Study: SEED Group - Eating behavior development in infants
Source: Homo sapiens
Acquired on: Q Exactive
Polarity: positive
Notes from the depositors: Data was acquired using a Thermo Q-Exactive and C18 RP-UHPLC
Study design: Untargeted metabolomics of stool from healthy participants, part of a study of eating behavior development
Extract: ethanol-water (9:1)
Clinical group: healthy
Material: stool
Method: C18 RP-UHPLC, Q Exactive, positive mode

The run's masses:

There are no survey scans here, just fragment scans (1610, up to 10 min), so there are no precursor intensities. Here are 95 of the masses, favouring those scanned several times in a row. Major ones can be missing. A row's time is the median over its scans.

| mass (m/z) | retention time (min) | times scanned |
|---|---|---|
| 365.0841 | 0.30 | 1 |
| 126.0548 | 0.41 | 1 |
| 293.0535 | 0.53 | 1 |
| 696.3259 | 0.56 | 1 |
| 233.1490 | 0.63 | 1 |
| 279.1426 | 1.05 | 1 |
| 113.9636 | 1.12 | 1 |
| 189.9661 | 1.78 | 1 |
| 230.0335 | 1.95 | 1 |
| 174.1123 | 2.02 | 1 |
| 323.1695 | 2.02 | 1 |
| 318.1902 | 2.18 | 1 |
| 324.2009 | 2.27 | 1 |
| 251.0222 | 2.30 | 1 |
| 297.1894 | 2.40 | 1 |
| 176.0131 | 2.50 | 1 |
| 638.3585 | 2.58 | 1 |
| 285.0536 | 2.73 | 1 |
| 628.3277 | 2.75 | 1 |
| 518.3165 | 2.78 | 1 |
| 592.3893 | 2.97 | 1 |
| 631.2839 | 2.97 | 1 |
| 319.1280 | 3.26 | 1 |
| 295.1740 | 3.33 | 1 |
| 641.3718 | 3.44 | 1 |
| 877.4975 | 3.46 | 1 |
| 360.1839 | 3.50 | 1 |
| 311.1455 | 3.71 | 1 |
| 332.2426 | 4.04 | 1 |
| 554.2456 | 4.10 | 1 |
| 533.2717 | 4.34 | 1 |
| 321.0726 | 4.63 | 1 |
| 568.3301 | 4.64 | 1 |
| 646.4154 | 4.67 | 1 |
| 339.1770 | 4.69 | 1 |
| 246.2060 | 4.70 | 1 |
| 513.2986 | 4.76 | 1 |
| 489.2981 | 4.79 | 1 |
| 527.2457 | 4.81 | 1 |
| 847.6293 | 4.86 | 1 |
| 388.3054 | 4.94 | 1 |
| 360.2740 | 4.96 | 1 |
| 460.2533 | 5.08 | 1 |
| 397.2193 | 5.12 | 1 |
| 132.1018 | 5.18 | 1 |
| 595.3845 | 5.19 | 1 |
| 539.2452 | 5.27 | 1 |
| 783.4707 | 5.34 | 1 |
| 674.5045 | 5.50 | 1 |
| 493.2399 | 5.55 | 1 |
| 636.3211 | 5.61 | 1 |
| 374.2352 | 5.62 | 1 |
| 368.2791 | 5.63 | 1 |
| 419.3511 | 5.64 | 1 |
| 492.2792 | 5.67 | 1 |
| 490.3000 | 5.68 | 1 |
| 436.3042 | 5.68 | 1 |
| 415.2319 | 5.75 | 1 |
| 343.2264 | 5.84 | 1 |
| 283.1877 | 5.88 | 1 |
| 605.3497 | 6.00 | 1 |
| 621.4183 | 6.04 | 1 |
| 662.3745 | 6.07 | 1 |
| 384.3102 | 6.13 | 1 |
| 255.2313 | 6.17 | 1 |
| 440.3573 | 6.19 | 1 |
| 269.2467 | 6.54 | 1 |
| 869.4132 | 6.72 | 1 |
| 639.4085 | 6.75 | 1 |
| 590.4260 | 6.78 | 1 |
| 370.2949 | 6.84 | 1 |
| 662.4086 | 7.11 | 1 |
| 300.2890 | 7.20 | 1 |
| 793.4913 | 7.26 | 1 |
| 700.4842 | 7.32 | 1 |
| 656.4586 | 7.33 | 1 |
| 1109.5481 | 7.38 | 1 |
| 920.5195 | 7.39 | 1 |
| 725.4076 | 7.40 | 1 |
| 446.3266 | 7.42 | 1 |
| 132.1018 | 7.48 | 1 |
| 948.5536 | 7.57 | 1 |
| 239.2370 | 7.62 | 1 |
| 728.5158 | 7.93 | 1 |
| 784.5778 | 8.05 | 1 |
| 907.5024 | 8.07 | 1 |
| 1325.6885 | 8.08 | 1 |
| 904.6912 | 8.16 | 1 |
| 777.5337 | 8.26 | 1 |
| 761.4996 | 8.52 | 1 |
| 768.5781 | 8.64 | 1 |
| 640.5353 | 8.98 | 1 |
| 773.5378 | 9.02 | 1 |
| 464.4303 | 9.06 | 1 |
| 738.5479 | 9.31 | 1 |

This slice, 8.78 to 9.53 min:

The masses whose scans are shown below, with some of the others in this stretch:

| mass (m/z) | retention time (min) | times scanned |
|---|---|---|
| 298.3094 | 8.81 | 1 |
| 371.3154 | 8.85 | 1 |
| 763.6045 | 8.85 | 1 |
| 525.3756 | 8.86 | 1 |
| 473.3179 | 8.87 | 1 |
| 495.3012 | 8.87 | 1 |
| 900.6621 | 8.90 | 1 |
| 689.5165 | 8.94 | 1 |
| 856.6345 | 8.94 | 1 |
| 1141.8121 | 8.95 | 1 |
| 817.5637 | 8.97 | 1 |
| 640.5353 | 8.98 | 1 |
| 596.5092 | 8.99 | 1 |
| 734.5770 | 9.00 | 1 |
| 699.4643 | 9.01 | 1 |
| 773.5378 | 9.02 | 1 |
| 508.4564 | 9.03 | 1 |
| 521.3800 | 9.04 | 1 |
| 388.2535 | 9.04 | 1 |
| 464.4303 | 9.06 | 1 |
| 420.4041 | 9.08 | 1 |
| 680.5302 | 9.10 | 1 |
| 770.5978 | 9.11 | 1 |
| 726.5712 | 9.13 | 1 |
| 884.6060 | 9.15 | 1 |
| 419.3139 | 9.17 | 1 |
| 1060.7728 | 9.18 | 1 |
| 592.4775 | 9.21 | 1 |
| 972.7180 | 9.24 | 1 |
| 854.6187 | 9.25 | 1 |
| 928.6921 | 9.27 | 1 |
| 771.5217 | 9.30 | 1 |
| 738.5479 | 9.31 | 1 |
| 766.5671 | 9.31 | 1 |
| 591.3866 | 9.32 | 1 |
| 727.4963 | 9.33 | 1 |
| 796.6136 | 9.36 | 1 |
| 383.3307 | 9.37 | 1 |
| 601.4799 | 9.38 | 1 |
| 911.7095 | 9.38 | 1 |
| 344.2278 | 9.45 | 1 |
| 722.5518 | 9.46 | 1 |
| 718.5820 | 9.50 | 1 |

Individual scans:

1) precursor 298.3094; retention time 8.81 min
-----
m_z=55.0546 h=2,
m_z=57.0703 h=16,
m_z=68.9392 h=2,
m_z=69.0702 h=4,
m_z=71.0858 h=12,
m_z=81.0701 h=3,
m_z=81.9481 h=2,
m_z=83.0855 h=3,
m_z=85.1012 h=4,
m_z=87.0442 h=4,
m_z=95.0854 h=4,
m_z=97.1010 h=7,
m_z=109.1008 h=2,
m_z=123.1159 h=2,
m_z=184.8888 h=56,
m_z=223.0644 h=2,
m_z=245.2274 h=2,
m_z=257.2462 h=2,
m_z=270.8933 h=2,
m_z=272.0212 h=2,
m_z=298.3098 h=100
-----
Fragments with one fitting formula: 97.1010 C7H13+, 95.0854 C7H11+, 87.0442 C4H7O2+, 85.1012 C6H13+, 83.0855 C6H11+, 81.0701 C6H9+, 71.0858 C5H11+, 69.0702 C5H9+, 57.0703 C4H9+.

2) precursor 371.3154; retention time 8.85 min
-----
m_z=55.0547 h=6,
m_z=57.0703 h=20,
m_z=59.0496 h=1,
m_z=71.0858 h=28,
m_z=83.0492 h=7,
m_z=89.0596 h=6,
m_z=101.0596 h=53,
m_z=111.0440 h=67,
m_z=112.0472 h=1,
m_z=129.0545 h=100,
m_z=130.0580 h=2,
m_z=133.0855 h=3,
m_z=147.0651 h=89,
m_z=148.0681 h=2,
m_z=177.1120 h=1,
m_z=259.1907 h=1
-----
Putatively Di(2-ethylhexyl) adipate (C22H42O4, [M+H]+): CCCCC(CC)COC(=O)CCCCC(=O)OCC(CC)CCCC. Compound class: Lipids and lipid-like molecules / Fatty Acyls.
Annotated peaks:
- 259.1907 = C14H27O4+ from *OC(=O)CCCCC(=O)OCC(CC)CCCC
- 147.0651 = C6H11O4+
- 129.0545 = C6H9O3+
- 111.0440 = C6H7O2+
- 101.0596 = C5H9O2+
- 83.0492 = C5H7O+
- 71.0858 = C5H11+
- 59.0496 = C3H7O+
- 57.0703 = C4H9+ from *CCCC
- 55.0547 = C4H7+

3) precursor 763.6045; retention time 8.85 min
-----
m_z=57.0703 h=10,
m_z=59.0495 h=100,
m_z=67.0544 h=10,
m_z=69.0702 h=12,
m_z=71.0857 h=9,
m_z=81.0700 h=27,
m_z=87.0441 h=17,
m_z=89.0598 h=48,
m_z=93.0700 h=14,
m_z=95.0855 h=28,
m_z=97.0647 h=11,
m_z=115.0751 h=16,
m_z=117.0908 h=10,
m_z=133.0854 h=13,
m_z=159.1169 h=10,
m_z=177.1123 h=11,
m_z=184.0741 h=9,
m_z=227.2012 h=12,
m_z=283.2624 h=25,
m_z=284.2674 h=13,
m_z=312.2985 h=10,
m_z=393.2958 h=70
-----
Comes out with scan 2, and the two masses fit one molecule, C22H42O4, as [M+H]+ there and [2M+Na]+ here. Tentatively Di(2-ethylhexyl) adipate, CCCCC(CC)COC(=O)CCCCC(=O)OCC(CC)CCCC (C22H42O4, [2M+Na]+). (p = 0.69). Likely class: Fatty Acyls. This ion alone may not settle the call.
Annotated peaks:
- 393.2958 = C22H42NaO4+
- 283.2624 = C18H35O2+
- 227.2012 = C14H27O2+
- 159.1169 = C12H15+
- 117.0908 = C6H13O2+
- 115.0751 = C6H11O2+
- 97.0647 = C6H9O+
- 95.0855 = C7H11+
- 93.0700 = C7H9+
- 87.0441 = C4H7O2+
- 81.0700 = C6H9+
- 71.0857 = C5H11+
- 69.0702 = C5H9+
- 67.0544 = C5H7+
- 59.0495 = C3H7O+
- 57.0703 = C4H9+

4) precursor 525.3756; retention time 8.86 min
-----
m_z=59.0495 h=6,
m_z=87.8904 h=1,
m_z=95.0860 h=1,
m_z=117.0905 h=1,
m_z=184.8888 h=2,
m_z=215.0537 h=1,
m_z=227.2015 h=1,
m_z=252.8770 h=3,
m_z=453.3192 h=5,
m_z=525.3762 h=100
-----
[M+Na]+ of C28H54O7; a weak lead is CCCCCCCCCCCC(=O)OCCOCCOCCOCCOC(=O)CCCCCCC or something close to it. This ion alone may not settle the call. (p = 0.51).
Annotated peaks:
- 525.3762 = C28H54NaO7+ precursor
- 227.2015 = C14H27O2+
- 117.0905 = C6H13O2+
- 95.0860 = C7H11+
- 59.0495 = C3H7O+

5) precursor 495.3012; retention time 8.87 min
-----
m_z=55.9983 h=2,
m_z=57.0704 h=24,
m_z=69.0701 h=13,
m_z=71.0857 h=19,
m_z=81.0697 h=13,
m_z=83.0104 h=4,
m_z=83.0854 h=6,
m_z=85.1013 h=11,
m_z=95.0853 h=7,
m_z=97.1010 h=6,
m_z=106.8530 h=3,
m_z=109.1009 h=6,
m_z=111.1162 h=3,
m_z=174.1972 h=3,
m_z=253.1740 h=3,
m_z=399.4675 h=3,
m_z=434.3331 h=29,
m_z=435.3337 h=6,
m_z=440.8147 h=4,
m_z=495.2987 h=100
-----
Likely formula C29H45O3P ([M+Na]+, ion C29H45NaO3P+). (p = 0.81). Likely class: Benzene and substituted derivatives. This ion alone may not settle the call.
Annotated peaks:
- 495.2987 = C29H45NaO3P+ precursor
- 111.1162 = C8H15+
- 109.1009 = C8H13+
- 97.1010 = C7H13+
- 95.0853 = C7H11+
- 85.1013 = C6H13+
- 83.0854 = C6H11+
- 81.0697 = C6H9+
- 71.0857 = C5H11+
- 69.0701 = C5H9+
- 57.0704 = C4H9+

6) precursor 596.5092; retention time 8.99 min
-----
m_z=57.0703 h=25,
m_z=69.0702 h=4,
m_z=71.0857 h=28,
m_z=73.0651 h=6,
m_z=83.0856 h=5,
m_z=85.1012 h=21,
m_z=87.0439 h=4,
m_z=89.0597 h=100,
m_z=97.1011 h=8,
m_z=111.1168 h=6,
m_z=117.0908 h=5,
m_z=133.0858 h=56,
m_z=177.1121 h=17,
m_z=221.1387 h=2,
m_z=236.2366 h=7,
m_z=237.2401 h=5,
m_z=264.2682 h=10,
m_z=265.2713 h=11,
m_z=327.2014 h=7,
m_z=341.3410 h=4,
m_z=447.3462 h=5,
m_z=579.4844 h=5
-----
[M+NH4]+ of C32H66O8; a weak lead is CCCCCCCCCCCCCCCCCCOCCOCCOCCOCCOCCOCCOCCO or something close to it. (p = 0.51). Likely class: Organooxygen compounds.
Annotated peaks:
- 579.4844 = C32H67O8+ (NH3 lost)
- 327.2014 = C14H31O8+
- 264.2682 = C18H34N+
- 236.2366 = C16H30N+
- 117.0908 = C6H13O2+
- 111.1168 = C8H15+
- 97.1011 = C7H13+
- 85.1012 = C6H13+
- 83.0856 = C6H11+
- 73.0651 = C4H9O+
- 71.0857 = C5H11+
- 69.0702 = C5H9+
- 57.0703 = C4H9+

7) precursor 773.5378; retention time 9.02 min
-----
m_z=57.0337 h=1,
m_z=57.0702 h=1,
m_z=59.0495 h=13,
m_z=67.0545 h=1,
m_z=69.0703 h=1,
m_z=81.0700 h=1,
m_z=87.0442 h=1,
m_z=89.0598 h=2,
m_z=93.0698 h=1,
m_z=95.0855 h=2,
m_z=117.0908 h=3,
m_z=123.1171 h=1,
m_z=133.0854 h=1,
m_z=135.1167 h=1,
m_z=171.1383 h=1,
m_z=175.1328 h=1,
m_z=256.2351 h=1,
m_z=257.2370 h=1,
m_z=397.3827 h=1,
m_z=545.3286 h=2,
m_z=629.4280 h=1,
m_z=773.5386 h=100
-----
[M+Na]+ of C40H78O12; a weak lead is CCCCCCCCCCCC(=O)OCCOCCOCCOCCOCCOCCOCCOCCOCCOC(=O)CCCCCCCCC or something close to it. This ion alone may not settle the call. (p = 0.51).
Annotated peaks:
- 773.5386 = C40H78NaO12+ precursor
- 545.3286 = C26H50NaO10+
- 397.3827 = C29H49+
- 175.1328 = C9H19O3+
- 171.1383 = C10H19O2+
- 135.1167 = C10H15+
- 123.1171 = C9H15+
- 117.0908 = C6H13O2+
- 95.0855 = C7H11+
- 93.0698 = C7H9+
- 89.0598 = C4H9O2+
- 87.0442 = C4H7O2+
- 81.0700 = C6H9+
- 69.0703 = C5H9+
- 67.0545 = C5H7+
- 59.0495 = C3H7O+
- 57.0702 = C4H9+
- 57.0337 = C3H5O+

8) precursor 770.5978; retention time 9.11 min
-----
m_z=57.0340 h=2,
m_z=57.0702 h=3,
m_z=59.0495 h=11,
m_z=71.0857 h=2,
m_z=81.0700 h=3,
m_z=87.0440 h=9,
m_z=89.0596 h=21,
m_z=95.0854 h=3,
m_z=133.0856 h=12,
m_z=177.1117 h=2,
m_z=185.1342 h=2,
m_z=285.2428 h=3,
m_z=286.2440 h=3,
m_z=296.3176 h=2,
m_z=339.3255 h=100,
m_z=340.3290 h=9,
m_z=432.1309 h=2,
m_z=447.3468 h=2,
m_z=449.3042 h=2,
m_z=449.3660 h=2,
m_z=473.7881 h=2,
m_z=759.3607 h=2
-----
Likely formula C40H80O12 ([M+NH4]+, ion C40H84NO12+). (p = 0.83).
Annotated peaks:
- 339.3255 = C22H43O2+
- 89.0596 = C4H9O2+
- 87.0440 = C4H7O2+
- 59.0495 = C3H7O+
Possible structures for C40H80O12 [M+NH4]+ (probability):
- CCCCCCCCCCCCCCCCCCCC(=O)OCCOCCOCCOCCOCCOCCOCCOCCOCCOCCO (in silico) (14%)
- CCCCCCCCC=CCCCCCCCCOCCOCCOCCOCCOCCOCCOCCOCCOCCOCCOCCO (in silico) (3%)
- something else (83%)

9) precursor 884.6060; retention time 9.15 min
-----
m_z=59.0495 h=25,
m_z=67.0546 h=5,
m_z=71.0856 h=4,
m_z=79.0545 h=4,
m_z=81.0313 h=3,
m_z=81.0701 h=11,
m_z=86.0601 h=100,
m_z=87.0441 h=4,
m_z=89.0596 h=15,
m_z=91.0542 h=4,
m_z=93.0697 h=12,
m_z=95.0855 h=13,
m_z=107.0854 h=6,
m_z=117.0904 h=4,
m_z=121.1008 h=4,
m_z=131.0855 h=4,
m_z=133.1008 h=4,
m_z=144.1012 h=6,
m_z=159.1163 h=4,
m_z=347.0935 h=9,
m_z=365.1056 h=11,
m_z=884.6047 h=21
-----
A weak lead: Hex2Cer 34:1;O2, C46H87NO13, [M+Na]+. This ion alone may not settle the call. (p = 0.65).
Annotated peaks:
- 884.6047 = C46H87NNaO13+ precursor
- 365.1056 = C12H22NaO11+
- 347.0935 = C12H20NaO10+
- 159.1163 = C12H15+
- 144.1012 = C7H14NO2+
- 131.0855 = C10H11+
- 107.0854 = C8H11+
- 95.0855 = C7H11+
- 93.0697 = C7H9+
- 91.0542 = C7H7+
- 86.0601 = C4H8NO+
- 81.0701 = C6H9+
- 79.0545 = C6H7+
- 67.0546 = C5H7+
- 59.0495 = C3H7O+

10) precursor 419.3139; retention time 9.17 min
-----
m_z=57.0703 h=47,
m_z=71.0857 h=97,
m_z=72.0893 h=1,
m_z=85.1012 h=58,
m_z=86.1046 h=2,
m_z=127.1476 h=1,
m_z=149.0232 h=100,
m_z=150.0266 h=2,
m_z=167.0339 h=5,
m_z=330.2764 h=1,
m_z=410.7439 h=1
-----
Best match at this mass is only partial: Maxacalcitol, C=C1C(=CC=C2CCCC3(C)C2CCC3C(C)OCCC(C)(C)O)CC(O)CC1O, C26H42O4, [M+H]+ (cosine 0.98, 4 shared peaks). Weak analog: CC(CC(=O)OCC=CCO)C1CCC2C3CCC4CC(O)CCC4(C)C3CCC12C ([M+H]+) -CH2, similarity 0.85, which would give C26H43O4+. Ranked ion formulas (unconfirmed): C26H43O4+ 0.83. Under C26H43O4+: fragment formulas: 167.0339 C8H7O4+, 149.0232 C8H5O3+, 85.1012 C6H13+, 71.0857 C5H11+, 57.0703 C4H9+.

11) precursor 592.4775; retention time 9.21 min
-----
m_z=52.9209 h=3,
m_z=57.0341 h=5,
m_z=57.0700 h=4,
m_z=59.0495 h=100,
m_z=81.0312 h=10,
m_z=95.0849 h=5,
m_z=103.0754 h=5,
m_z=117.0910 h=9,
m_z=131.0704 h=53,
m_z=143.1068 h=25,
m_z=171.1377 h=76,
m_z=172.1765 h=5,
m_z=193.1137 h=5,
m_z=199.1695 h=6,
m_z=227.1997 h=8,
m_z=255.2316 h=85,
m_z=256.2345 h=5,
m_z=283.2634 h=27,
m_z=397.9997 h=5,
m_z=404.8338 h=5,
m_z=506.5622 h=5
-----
Likely formula C32H62O8 ([M+NH4]+, ion C32H66NO8+). A better scan would help confirm this. (p = 0.88).
Annotated peaks:
- 283.2634 = C18H35O2+
- 255.2316 = C16H31O2+
- 227.1997 = C14H27O2+
- 199.1695 = C12H23O2+
- 171.1377 = C10H19O2+
- 143.1068 = C8H15O2+
- 131.0704 = C6H11O3+
- 117.0910 = C6H13O2+
- 103.0754 = C5H11O2+
- 95.0849 = C7H11+
- 59.0495 = C3H7O+
- 57.0341 = C3H5O+
Possible structures for C32H62O8 [M+NH4]+ (probability):
- CCCCCCCCCCCCCC(=O)OCCOCCOCCOCCOCCOC(=O)CCCCCCC (in silico) (16%)
- CCCCCCCCCCCC(=O)OCCOCCOCCOCCOCCOC(=O)CCCCCCCCC (3%)
- something else (81%)

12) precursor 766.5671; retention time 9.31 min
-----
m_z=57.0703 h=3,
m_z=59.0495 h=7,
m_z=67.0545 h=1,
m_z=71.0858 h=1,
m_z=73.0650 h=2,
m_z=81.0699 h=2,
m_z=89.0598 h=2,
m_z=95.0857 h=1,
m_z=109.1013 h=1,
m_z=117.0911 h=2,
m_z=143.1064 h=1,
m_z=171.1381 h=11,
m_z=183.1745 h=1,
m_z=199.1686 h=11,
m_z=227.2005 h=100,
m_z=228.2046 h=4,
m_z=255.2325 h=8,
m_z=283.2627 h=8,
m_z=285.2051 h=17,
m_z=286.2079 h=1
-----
Fragments with one fitting formula: 171.1381 C10H19O2+, 59.0495 C3H7O+.

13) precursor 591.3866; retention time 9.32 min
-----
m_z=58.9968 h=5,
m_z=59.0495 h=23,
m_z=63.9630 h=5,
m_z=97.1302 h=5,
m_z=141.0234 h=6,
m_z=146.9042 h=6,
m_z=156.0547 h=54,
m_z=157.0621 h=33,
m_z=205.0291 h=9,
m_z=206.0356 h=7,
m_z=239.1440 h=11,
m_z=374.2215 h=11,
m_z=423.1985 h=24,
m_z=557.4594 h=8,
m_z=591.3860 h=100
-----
Fragments with one fitting formula: 156.0547 C9H6N3+, 59.0495 C3H7O+.

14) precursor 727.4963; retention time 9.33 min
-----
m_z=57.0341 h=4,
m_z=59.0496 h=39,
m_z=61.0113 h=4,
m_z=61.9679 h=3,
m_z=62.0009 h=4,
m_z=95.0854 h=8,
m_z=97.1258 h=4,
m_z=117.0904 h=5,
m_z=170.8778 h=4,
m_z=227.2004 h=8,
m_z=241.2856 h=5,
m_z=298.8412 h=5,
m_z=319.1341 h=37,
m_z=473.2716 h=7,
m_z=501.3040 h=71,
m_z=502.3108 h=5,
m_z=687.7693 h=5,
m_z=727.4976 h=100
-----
Fragments with one fitting formula: 95.0854 C7H11+, 59.0496 C3H7O+, 57.0341 C3H5O+.

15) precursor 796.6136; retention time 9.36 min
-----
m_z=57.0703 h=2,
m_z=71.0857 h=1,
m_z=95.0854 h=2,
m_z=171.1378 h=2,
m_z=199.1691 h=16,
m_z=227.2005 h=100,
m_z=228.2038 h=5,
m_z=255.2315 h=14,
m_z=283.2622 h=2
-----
[M+NH4]+ of C42H82O12; a weak lead is CCCCCCCCCCCC(=O)OCCOCCOCCOCCOCCOCCOCCOCCOCCOC(=O)CCCCCCCCCCC or something close to it. (p = 0.59).
Annotated peaks:
- 255.2315 = C16H31O2+
- 227.2005 = C14H27O2+
- 199.1691 = C12H23O2+

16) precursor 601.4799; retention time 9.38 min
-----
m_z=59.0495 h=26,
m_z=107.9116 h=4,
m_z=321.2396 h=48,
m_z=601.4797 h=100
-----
Best ion formula, uncertain: C36H66NaO5+. (p = 0.80).
Annotated peaks:
- 601.4797 = C36H66NaO5+ precursor
- 321.2396 = C18H34NaO3+
- 59.0495 = C3H7O+

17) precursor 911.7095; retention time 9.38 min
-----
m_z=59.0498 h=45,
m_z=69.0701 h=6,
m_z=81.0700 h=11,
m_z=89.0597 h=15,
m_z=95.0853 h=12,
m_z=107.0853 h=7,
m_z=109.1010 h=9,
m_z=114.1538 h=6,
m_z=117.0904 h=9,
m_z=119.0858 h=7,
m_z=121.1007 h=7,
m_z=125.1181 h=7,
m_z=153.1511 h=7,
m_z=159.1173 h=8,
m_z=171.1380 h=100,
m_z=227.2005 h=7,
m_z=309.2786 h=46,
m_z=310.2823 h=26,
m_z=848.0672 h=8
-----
Fragments with one fitting formula: 171.1380 C10H19O2+, 159.1173 C12H15+, 119.0858 C9H11+, 109.1010 C8H13+, 107.0853 C8H11+, 95.0853 C7H11+, 89.0597 C4H9O2+, 81.0700 C6H9+, 69.0701 C5H9+, 59.0498 C3H7O+.

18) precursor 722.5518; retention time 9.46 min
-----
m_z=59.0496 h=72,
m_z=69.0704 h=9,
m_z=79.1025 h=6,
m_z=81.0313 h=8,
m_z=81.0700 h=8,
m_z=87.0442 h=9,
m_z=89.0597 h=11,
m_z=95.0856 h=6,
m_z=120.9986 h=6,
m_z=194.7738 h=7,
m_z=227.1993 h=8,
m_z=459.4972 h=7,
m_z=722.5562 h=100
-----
Probably HexCer 34:1;O2, C40H77NO8, as [M+Na]+. This ion alone may not settle the call. (p = 0.81).
Annotated peaks:
- 722.5562 = C40H77NNaO8+ precursor
- 227.1993 = C14H27O2+
- 95.0856 = C7H11+
- 87.0442 = C4H7O2+
- 81.0700 = C6H9+
- 81.0313 = C3H6NaO+
- 69.0704 = C5H9+
- 59.0496 = C3H7O+

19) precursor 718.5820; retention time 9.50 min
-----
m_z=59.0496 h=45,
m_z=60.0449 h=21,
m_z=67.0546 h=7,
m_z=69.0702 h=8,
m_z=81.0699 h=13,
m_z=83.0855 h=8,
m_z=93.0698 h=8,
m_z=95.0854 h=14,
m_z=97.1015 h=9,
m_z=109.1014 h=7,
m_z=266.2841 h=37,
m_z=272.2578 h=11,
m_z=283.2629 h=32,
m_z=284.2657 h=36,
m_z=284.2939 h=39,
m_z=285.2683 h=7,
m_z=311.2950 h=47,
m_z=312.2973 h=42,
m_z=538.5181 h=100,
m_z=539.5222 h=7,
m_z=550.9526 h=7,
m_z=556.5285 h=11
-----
Likely formula C40H79NO9 ([M+H]+, ion C40H80NO9+). (p = 0.89).
Annotated peaks:
- 556.5285 = C34H70NO4+
- 538.5181 = C34H68NO3+
- 311.2950 = C20H39O2+
- 284.2939 = C18H38NO+
- 283.2629 = C18H35O2+
- 272.2578 = C16H34NO2+
- 266.2841 = C18H36N+
- 109.1014 = C8H13+
- 97.1015 = C7H13+
- 95.0854 = C7H11+
- 93.0698 = C7H9+
- 83.0855 = C6H11+
- 81.0699 = C6H9+
- 69.0702 = C5H9+
- 67.0546 = C5H7+
- 60.0449 = C2H6NO+
- 59.0496 = C3H7O+

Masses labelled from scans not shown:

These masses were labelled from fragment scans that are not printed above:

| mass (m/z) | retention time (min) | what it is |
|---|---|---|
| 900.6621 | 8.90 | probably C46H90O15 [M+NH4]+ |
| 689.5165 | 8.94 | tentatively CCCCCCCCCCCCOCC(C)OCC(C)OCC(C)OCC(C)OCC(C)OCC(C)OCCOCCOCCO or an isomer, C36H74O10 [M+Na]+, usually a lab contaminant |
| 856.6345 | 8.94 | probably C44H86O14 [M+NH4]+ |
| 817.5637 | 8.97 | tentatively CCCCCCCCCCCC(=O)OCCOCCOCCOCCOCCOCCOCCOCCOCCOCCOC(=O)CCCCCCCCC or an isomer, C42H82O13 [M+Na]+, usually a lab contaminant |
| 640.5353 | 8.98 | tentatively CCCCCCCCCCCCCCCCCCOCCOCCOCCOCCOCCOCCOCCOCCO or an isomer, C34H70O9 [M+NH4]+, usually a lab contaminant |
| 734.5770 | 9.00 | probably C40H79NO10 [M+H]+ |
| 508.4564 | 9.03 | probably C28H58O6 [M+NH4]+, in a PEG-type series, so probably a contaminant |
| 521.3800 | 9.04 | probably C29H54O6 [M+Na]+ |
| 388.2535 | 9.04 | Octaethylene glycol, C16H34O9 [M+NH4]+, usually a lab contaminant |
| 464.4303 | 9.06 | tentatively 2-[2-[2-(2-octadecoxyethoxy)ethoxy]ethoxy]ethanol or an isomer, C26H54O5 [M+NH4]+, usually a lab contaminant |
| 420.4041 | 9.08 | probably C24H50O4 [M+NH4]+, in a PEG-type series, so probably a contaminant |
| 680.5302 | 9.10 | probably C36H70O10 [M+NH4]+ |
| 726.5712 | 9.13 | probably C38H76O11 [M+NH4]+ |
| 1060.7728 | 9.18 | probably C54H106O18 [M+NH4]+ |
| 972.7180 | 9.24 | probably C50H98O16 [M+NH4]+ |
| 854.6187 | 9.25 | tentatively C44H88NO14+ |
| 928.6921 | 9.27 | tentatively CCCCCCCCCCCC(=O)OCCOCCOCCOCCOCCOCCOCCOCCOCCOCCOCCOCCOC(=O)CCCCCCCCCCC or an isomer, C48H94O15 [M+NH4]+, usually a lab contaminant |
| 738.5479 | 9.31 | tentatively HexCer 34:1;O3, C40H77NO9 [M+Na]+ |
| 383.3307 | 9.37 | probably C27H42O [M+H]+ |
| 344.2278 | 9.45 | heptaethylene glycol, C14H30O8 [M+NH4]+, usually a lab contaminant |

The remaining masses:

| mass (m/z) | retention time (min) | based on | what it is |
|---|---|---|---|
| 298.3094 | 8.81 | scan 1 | not assigned |
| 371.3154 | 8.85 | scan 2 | putatively Di(2-ethylhexyl) adipate, C22H42O4 [M+H]+, usually a lab contaminant |
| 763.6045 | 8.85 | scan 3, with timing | probably [2M+Na]+ of the molecule that gives 371.3154 (putatively Di(2-ethylhexyl) adipate), usually a lab contaminant |
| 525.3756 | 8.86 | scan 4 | tentatively CCCCCCCCCCCC(=O)OCCOCCOCCOCCOC(=O)CCCCCCC or an isomer, C28H54O7 [M+Na]+, usually a lab contaminant |
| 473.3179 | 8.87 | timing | probably [M+H]+ of the molecule that gives 495.3012 (C29H45O3P) |
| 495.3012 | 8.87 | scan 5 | probably C29H45O3P [M+Na]+ |
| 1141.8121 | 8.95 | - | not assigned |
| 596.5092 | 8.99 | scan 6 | tentatively CCCCCCCCCCCCCCCCCCOCCOCCOCCOCCOCCOCCOCCO or an isomer, C32H66O8 [M+NH4]+, usually a lab contaminant |
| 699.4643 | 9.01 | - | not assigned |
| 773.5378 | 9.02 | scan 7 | tentatively CCCCCCCCCCCC(=O)OCCOCCOCCOCCOCCOCCOCCOCCOCCOC(=O)CCCCCCCCC or an isomer, C40H78O12 [M+Na]+, usually a lab contaminant |
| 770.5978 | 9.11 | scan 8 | probably C40H80O12 [M+NH4]+ |
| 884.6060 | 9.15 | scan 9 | tentatively Hex2Cer 34:1;O2, C46H87NO13 [M+Na]+ |
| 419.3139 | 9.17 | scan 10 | not assigned |
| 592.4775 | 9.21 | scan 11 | probably C32H62O8 [M+NH4]+ |
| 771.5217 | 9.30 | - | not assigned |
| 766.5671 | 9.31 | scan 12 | not assigned |
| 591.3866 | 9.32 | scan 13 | not assigned |
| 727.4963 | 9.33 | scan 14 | not assigned |
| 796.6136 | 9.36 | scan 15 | tentatively CCCCCCCCCCCC(=O)OCCOCCOCCOCCOCCOCCOCCOCCOCCOC(=O)CCCCCCCCCCC or an isomer, C42H82O12 [M+NH4]+, usually a lab contaminant |
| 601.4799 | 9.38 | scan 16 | tentatively C36H66NaO5+ |
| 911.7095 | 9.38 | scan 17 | not assigned |
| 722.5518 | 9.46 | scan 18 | likely HexCer 34:1;O2, C40H77NO8 [M+Na]+ |
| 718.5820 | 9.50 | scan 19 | probably C40H79NO9 [M+H]+ |

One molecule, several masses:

- At 8.85 min, 2 masses probably come from one molecule, putatively Di(2-ethylhexyl) adipate (C22H42O4), usually a lab contaminant: 371.3154 [M+H]+ and 763.6045 [2M+Na]+.
- At 8.87 min, 2 masses probably come from one molecule, C29H45O3P: 495.3012 [M+Na]+ and 473.3179 [M+H]+.